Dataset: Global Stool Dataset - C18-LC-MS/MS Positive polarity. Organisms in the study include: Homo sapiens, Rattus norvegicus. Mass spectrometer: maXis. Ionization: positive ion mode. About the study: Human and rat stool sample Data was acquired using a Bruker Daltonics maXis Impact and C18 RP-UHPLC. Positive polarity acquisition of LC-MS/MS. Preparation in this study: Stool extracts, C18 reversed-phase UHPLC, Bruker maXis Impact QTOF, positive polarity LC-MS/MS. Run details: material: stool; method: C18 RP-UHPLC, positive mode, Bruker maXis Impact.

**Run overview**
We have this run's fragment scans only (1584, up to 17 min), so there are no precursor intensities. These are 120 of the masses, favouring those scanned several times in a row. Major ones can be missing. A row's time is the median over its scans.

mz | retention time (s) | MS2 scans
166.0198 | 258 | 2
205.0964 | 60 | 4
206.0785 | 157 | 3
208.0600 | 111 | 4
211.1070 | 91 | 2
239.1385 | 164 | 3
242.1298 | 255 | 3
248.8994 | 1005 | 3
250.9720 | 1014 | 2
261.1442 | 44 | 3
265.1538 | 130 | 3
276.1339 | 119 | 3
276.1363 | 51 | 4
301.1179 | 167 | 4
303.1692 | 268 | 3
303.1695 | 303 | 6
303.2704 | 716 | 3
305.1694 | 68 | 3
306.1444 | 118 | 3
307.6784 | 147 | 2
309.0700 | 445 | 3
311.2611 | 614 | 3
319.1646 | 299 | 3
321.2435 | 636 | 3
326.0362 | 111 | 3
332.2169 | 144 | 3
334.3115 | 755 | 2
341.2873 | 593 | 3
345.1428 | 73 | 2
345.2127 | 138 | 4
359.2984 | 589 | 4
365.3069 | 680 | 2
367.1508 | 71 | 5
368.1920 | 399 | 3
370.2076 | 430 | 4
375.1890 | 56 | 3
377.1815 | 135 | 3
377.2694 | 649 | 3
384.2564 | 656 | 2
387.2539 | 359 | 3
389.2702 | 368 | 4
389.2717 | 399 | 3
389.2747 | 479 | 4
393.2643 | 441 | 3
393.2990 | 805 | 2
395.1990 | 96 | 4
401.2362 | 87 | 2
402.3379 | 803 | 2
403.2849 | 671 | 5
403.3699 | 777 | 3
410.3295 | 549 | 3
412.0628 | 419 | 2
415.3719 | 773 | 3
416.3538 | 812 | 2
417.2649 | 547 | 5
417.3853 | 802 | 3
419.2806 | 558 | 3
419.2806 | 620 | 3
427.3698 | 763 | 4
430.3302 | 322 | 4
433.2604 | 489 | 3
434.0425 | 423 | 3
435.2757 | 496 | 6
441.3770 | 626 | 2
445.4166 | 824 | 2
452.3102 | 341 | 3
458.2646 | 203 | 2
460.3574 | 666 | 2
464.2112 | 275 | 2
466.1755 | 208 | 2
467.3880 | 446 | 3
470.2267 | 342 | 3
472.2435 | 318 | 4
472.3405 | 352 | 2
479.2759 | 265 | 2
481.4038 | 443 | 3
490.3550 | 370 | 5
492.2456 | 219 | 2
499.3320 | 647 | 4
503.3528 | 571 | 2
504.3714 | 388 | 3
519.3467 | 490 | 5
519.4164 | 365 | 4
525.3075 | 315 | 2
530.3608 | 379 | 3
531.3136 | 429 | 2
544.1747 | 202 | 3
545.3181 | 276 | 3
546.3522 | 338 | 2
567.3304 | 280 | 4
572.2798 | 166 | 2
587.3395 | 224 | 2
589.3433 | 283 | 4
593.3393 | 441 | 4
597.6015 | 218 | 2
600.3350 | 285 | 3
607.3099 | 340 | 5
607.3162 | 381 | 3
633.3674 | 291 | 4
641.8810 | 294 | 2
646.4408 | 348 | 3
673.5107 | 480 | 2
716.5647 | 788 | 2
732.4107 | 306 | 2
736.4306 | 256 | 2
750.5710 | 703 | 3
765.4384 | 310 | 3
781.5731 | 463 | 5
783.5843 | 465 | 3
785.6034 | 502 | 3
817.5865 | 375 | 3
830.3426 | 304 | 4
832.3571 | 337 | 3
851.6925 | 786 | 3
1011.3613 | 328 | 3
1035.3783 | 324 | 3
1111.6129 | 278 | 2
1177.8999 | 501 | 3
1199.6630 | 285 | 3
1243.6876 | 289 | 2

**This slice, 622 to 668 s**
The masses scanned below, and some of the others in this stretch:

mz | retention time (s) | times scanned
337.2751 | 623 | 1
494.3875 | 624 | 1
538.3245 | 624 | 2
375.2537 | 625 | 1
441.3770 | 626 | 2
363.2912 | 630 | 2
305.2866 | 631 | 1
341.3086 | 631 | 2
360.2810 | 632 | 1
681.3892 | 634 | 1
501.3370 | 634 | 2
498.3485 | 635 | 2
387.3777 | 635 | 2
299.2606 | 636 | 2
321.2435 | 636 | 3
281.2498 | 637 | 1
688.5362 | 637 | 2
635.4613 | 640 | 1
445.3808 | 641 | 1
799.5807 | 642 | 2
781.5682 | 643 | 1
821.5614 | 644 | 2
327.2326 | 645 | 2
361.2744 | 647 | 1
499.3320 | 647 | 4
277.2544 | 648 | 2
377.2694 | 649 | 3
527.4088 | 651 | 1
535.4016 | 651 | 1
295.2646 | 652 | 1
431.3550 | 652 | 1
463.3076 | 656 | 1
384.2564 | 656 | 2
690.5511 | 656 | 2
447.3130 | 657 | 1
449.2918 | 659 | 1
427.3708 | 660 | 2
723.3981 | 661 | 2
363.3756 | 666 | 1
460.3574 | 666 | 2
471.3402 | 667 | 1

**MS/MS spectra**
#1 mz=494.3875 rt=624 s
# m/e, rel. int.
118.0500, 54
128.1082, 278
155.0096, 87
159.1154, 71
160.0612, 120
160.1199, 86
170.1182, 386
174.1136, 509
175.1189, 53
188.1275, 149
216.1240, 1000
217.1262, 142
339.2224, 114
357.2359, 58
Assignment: Best ion formula, uncertain: C29H52NO5+. (p = 0.54).
Assigned peaks: m/z 216.1240 C10H18NO4+; m/z 188.1275 C9H18NO3+; m/z 174.1136 C8H16NO3+; m/z 170.1182 C9H16NO2+; m/z 160.0612 C6H10NO4+; m/z 128.1082 C7H14NO+; m/z 118.0500 C4H8NO3+

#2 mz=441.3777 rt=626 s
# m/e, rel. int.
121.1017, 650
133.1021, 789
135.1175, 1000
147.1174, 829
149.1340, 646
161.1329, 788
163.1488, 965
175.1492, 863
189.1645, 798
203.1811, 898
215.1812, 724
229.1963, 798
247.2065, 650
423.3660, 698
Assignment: The ion is C30H49O2+. (p = 1.00). Likely class: Prenol lipids.
Assigned peaks: m/z 423.3660 C30H47O+ (H2O lost); m/z 247.2065 C17H27O+; m/z 229.1963 C17H25+; m/z 215.1812 C16H23+; m/z 203.1811 C15H23+; m/z 189.1645 C14H21+; m/z 175.1492 C13H19+; m/z 163.1488 C12H19+; m/z 161.1329 C12H17+; m/z 149.1340 C11H17+; m/z 147.1174 C11H15+; m/z 135.1175 C10H15+; m/z 133.1021 C10H13+; m/z 121.1017 C9H13+

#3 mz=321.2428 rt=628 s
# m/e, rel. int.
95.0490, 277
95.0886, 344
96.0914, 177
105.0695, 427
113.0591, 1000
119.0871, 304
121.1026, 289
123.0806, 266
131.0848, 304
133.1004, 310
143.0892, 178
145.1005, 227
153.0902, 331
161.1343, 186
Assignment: Best ion formula, uncertain: C20H33O3+. (p = 0.52).
Assigned peaks: m/z 161.1343 C12H17+; m/z 153.0902 C9H13O2+; m/z 145.1005 C11H13+; m/z 133.1004 C10H13+; m/z 131.0848 C10H11+; m/z 123.0806 C8H11O+; m/z 121.1026 C9H13+; m/z 119.0871 C9H11+; m/z 113.0591 C6H9O2+; m/z 105.0695 C8H9+; m/z 95.0490 C6H7O+

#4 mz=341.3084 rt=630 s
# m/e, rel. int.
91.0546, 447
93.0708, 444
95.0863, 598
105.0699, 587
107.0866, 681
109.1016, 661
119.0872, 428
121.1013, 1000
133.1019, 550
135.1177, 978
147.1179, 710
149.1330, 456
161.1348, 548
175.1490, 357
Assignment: The ion is C21H41O3+. (p = 0.99).
Assigned peaks: m/z 175.1490 C13H19+; m/z 149.1330 C11H17+; m/z 147.1179 C11H15+; m/z 135.1177 C10H15+; m/z 133.1019 C10H13+; m/z 121.1013 C9H13+; m/z 119.0872 C9H11+; m/z 109.1016 C8H13+; m/z 107.0866 C8H11+; m/z 105.0699 C8H9+; m/z 95.0863 C7H11+; m/z 93.0708 C7H9+; m/z 91.0546 C7H7+

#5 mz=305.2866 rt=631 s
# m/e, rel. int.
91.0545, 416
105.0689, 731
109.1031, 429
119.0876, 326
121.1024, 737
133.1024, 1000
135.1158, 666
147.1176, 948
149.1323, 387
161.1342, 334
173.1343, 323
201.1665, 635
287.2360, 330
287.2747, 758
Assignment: Best ion formula, uncertain: C21H37O+. (p = 0.82).
Assigned peaks: m/z 287.2747 C21H35+ (H2O lost); m/z 161.1342 C12H17+; m/z 149.1323 C11H17+; m/z 147.1176 C11H15+; m/z 133.1024 C10H13+; m/z 121.1024 C9H13+; m/z 109.1031 C8H13+; m/z 105.0689 C8H9+; m/z 91.0545 C7H7+

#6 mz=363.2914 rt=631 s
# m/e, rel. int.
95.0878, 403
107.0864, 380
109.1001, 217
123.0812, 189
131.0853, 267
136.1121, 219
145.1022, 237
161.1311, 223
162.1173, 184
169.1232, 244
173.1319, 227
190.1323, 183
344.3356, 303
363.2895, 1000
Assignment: Fragments with one fitting formula: 145.1022 C11H13+, 107.0864 C8H11+. No confident formula. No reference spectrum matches.

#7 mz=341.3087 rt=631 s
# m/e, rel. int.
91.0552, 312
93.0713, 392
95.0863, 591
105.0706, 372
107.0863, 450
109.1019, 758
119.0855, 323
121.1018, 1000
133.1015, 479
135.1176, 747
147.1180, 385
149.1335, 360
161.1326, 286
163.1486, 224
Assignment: Ion C21H41O3+, likely [M+H]+ of C21H40O3; structure open. (p = 0.90).
Assigned peaks: m/z 163.1486 C12H19+; m/z 161.1326 C12H17+; m/z 149.1335 C11H17+; m/z 147.1180 C11H15+; m/z 135.1176 C10H15+; m/z 133.1015 C10H13+; m/z 121.1018 C9H13+; m/z 119.0855 C9H11+; m/z 109.1019 C8H13+; m/z 107.0863 C8H11+; m/z 105.0706 C8H9+; m/z 95.0863 C7H11+; m/z 93.0713 C7H9+; m/z 91.0552 C7H7+

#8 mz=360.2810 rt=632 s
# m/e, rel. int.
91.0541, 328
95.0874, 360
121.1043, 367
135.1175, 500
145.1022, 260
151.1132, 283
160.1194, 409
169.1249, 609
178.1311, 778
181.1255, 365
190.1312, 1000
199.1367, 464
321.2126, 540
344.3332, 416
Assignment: Fragments with one fitting formula: 145.1022 C11H13+, 135.1175 C10H15+. No confident formula. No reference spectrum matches.

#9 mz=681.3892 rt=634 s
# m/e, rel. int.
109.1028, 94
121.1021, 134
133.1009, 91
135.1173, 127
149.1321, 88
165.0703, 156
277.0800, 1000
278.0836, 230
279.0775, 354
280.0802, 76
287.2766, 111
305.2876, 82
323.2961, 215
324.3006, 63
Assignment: Best ion formula, uncertain: C36H57O12+. (p = 0.56).
Assigned peaks: m/z 323.2961 C21H39O2+; m/z 305.2876 C21H37O+; m/z 287.2766 C21H35+; m/z 277.0800 C7H17O11+; m/z 165.0703 C13H9+; m/z 149.1321 C11H17+; m/z 135.1173 C10H15+; m/z 133.1009 C10H13+; m/z 121.1021 C9H13+; m/z 109.1028 C8H13+

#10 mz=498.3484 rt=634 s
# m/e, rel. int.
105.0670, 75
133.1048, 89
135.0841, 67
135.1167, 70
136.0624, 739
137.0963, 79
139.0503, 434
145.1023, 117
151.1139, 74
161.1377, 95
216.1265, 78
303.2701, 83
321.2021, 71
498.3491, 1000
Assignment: Fragments with one fitting formula: 145.1023 C11H13+. No confident formula. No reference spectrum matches.

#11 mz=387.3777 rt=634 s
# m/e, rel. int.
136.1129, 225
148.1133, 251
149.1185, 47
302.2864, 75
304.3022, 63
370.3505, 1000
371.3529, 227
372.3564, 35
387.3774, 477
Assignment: The ion is C26H47N2+. (p = 0.92).
Assigned peaks: m/z 387.3774 precursor; m/z 370.3505 C26H44N+ (NH3 lost); m/z 304.3022 C21H38N+ (C5H9N lost); m/z 302.2864 C21H36N+ (C5H11N lost); m/z 148.1133 C10H14N+; m/z 136.1129 C9H14N+

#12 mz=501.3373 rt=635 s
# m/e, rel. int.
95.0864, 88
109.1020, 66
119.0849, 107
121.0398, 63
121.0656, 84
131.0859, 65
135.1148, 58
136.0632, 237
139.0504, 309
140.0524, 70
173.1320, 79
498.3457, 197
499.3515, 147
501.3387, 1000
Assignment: Best ion formula, uncertain: C29H45N2O5+. A better scan would help confirm this. (p = 0.74).
Assigned peaks: m/z 501.3387 precursor; m/z 173.1320 C13H17+; m/z 139.0504 C6H7N2O2+; m/z 135.1148 C5H15N2O2+; m/z 131.0859 C10H11+; m/z 121.0656 C8H9O+; m/z 121.0398 C6H5N2O+; m/z 119.0849 C9H11+; m/z 109.1020 C8H13+; m/z 95.0864 C7H11+

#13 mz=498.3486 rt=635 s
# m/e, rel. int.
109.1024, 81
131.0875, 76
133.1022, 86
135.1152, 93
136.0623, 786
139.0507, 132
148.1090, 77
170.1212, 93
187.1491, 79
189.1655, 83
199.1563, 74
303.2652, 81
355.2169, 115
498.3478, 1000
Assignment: Fragments with one fitting formula: 133.1022 C10H13+, 109.1024 C8H13+. No confident formula. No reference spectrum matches.

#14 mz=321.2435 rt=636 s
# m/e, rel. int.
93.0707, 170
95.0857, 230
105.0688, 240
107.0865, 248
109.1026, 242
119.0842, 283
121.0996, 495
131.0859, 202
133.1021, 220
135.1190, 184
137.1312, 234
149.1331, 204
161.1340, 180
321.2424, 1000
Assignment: The ion is C20H33O3+.

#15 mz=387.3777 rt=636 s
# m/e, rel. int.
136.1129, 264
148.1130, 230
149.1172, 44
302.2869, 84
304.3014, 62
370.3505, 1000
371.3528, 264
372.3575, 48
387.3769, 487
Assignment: The ion is C26H47N2+. (p = 0.92).
Assigned peaks: m/z 387.3769 precursor; m/z 370.3505 C26H44N+ (NH3 lost); m/z 304.3014 C21H38N+ (C5H9N lost); m/z 302.2869 C21H36N+ (C5H11N lost); m/z 148.1130 C10H14N+; m/z 136.1129 C9H14N+

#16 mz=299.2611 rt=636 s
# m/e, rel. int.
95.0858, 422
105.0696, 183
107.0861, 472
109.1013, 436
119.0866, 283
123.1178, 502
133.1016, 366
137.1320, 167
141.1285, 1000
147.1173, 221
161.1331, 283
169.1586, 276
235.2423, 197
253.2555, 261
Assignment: Best ion formula, uncertain: C18H35O3+. (p = 0.90). Likely class: Fatty Acyls.
Assigned peaks: m/z 253.2555 C17H33O+ (CH2O2 lost); m/z 235.2423 C17H31+ (CH2O2 + H2O lost); m/z 169.1586 C11H21O+; m/z 161.1331 C12H17+; m/z 147.1173 C11H15+; m/z 141.1285 C9H17O+; m/z 137.1320 C10H17+; m/z 133.1016 C10H13+; m/z 123.1178 C9H15+; m/z 119.0866 C9H11+; m/z 109.1013 C8H13+; m/z 107.0861 C8H11+; m/z 105.0696 C8H9+; m/z 95.0858 C7H11+

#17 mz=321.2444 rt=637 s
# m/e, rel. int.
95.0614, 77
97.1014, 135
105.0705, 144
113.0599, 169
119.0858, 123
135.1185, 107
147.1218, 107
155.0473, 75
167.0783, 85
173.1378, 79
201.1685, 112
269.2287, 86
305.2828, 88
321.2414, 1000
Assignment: The ion is C20H33O3+.

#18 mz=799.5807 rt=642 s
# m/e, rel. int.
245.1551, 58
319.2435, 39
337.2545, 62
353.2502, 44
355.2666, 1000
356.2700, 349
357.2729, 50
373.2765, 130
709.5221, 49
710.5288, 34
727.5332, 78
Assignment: Tentatively CC(CCC(=O)OC1CCC2(C)C(C1)CC(O)C1C2CC(O)C2(C)C(C(C)CCC(=O)O)CCC12)C1CCC2C3C(O)CC4CC(O)CCC4(C)C3CC(O)C12C or a related isomer (C48H78O9, [M+H]+). (p = 0.51).
Assigned peaks: m/z 727.5332 C48H71O5+; m/z 373.2765 C24H37O3+; m/z 355.2666 C24H35O2+; m/z 353.2502 C24H33O2+; m/z 337.2545 C24H33O+; m/z 245.1551 C16H21O2+
Structure candidates for C48H78O9 [M+H]+, most likely first: CC(CCC(=O)OC1CCC2(C)C(C1)CC(O)C1C2CC(O)C2(C)C(C(C)CCC(=O)O)CCC12)C1CCC2C3C(O)CC4CC(O)CCC4(C)C3CC(O)C12C: 0.22; CC(CCC(=O)OC(=O)CCC(C)C1CCC2C3C(O)CC4CC(O)CCC4(C)C3CC(O)C12C)C1CCC2C3C(O)CC4CC(O)CCC4(C)C3CC(O)C12C: 0.22; other: 0.56

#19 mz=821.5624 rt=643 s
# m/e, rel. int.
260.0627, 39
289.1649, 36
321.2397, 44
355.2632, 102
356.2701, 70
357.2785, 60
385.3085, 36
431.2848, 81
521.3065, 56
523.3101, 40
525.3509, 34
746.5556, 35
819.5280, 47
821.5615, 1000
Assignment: Elutes with scan 18, and the two masses fit one molecule, C48H78O9, as [M+H]+ there and [M+Na]+ here. The ion is then C48H78NaO9+.
Assigned peaks: m/z 821.5615 precursor; m/z 521.3065 C27H46NaO8+; m/z 431.2848 C26H39O5+; m/z 321.2397 C18H34NaO3+

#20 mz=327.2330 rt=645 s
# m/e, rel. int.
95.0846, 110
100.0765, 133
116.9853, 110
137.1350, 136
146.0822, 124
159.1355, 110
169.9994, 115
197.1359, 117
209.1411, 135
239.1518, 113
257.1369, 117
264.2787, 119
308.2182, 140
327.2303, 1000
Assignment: The ion is C20H32NaO2+. This ion alone may not settle the call. Much of the strong signal is not assigned to this ion.

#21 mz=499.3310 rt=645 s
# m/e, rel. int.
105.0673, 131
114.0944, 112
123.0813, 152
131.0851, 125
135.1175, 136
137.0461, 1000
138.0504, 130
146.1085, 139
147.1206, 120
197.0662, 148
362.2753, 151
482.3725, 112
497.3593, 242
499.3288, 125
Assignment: Fragments with one fitting formula: 135.1175 C10H15+. No confident formula. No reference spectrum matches.

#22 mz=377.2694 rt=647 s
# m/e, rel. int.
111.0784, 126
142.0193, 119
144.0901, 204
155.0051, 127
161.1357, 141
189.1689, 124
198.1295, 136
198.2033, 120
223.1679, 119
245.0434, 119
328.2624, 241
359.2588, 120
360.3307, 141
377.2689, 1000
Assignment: The ion is C21H38NaO4+. This ion alone may not settle the call. Much of the strong signal is not assigned to this ion.

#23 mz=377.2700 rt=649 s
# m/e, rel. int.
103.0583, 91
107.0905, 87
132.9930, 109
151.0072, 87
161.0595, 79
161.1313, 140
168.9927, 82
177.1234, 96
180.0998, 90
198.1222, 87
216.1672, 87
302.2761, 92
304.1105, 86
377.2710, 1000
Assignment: The ion is C21H38NaO4+. This ion alone may not settle the call.

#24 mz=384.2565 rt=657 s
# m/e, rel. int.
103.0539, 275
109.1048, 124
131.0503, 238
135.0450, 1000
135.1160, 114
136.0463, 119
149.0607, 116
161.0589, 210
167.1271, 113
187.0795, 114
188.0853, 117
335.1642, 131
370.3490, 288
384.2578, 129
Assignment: The ion is C24H34NO3+. (p = 0.99). Likely class: Benzodioxoles.
Assigned peaks: m/z 384.2578 precursor; m/z 161.0589 C10H9O2+; m/z 149.0607 C9H9O2+; m/z 135.1160 C10H15+; m/z 135.0450 C8H7O2+; m/z 131.0503 C9H7O+; m/z 103.0539 C8H7+

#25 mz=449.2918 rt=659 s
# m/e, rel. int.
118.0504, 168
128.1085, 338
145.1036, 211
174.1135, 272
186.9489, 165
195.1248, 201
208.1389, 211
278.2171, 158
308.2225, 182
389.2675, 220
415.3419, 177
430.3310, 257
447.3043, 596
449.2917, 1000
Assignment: Precursor loses C2H4O2 to 389.2675. Fragments with one fitting formula: 128.1085 C7H14NO+, 118.0504 C4H8NO3+. No confident formula. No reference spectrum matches.

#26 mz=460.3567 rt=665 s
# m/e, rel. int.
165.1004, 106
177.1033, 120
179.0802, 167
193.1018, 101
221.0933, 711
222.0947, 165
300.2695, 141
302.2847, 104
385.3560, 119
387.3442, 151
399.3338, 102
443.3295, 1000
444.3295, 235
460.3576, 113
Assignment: Best ion formula, uncertain: C27H46N3O3+. (p = 0.55).
Assigned peaks: m/z 460.3576 precursor; m/z 443.3295 C27H43N2O3+ (NH3 lost); m/z 385.3560 C26H45N2+ (CHNO3 lost); m/z 302.2847 C21H36N+; m/z 300.2695 C21H34N+; m/z 221.0933 C11H13N2O3+; m/z 193.1018 C15H13+; m/z 177.1033 C10H13N2O+

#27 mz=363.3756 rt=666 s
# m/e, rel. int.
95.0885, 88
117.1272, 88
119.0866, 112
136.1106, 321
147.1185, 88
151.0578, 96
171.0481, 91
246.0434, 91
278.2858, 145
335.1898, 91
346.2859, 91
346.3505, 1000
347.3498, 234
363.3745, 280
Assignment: Best ion formula, uncertain: C24H47N2+. (p = 0.76).
Assigned peaks: m/z 363.3745 precursor; m/z 346.3505 C24H44N+ (NH3 lost); m/z 278.2858 C19H36N+ (C5H11N lost); m/z 147.1185 C11H15+; m/z 119.0866 C9H11+

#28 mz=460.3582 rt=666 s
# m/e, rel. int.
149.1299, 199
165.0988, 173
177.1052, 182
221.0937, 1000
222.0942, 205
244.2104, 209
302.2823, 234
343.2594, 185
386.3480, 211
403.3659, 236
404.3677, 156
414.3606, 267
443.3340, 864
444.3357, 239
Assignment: Formula candidates: C25H51NO4P+ 0.59. If C25H51NO4P+: fragment formulas: 443.3340 C25H48O4P+, 221.0937 C9H18O4P+. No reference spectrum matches.

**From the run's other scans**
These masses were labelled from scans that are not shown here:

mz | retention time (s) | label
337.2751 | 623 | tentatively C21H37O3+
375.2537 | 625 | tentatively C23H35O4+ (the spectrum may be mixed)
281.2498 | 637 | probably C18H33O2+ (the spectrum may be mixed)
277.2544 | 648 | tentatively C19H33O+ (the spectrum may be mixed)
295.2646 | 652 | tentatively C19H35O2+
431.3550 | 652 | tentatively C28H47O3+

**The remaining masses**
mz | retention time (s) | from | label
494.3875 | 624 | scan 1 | tentatively C29H52NO5+
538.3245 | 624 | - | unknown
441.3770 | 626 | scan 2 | C30H49O2+
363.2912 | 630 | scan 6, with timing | probably [M+Na]+ of the molecule that gives 341.3086 (C21H40O3)
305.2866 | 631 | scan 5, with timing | probably [M+H-2H2O]+ of the molecule that gives 341.3086 (C21H40O3)
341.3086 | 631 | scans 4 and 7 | probably C21H40O3 [M+H]+
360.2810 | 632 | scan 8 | unknown
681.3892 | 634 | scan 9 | tentatively C36H57O12+
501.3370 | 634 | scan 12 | tentatively C29H45N2O5+
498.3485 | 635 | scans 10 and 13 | unknown
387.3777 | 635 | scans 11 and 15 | C26H47N2+
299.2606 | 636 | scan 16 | tentatively C18H35O3+
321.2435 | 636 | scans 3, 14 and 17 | tentatively C20H33O3+
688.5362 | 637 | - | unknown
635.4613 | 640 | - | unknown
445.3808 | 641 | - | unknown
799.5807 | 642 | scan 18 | tentatively CC(CCC(=O)OC1CCC2(C)C(C1)CC(O)C1C2CC(O)C2(C)C(C(C)CCC(=O)O)CCC12)C1CCC2C3C(O)CC4CC(O)CCC4(C)C3CC(O)C12C or an isomer, C48H78O9 [M+H]+
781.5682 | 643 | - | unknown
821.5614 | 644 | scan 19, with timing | probably [M+Na]+ of the molecule that gives 799.5807 (C48H78O9)
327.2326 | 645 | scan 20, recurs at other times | probably C20H32NaO2+ (the spectrum may be mixed) (perhaps background, or a peak's tail)
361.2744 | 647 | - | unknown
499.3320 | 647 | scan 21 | unknown
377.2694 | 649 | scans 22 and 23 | probably C21H38NaO4+ (the spectrum may be mixed)
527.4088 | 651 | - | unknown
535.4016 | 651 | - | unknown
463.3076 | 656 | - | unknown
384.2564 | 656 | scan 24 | C24H34NO3+
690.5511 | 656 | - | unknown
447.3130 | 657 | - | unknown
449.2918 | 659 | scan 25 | unknown
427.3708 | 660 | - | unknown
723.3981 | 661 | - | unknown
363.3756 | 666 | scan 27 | tentatively C24H47N2+
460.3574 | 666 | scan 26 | tentatively C27H46N3O3+
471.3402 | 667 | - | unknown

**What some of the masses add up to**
- At 631 s, 3 masses probably come from one molecule, C21H40O3: 341.3086 [M+H]+, 363.2912 [M+Na]+ and 305.2866 [M+H-2H2O]+.
- At 642 s, 2 masses probably come from one molecule, tentatively CC(CCC(=O)OC1CCC2(C)C(C1)CC(O)C1C2CC(O)C2(C)C(C(C)CCC(=O)O)CCC12)C1CCC2C3C(O)CC4CC(O)CCC4(C)C3CC(O)C12C or an isomer (C48H78O9): 799.5807 [M+H]+ and 821.5614 [M+Na]+.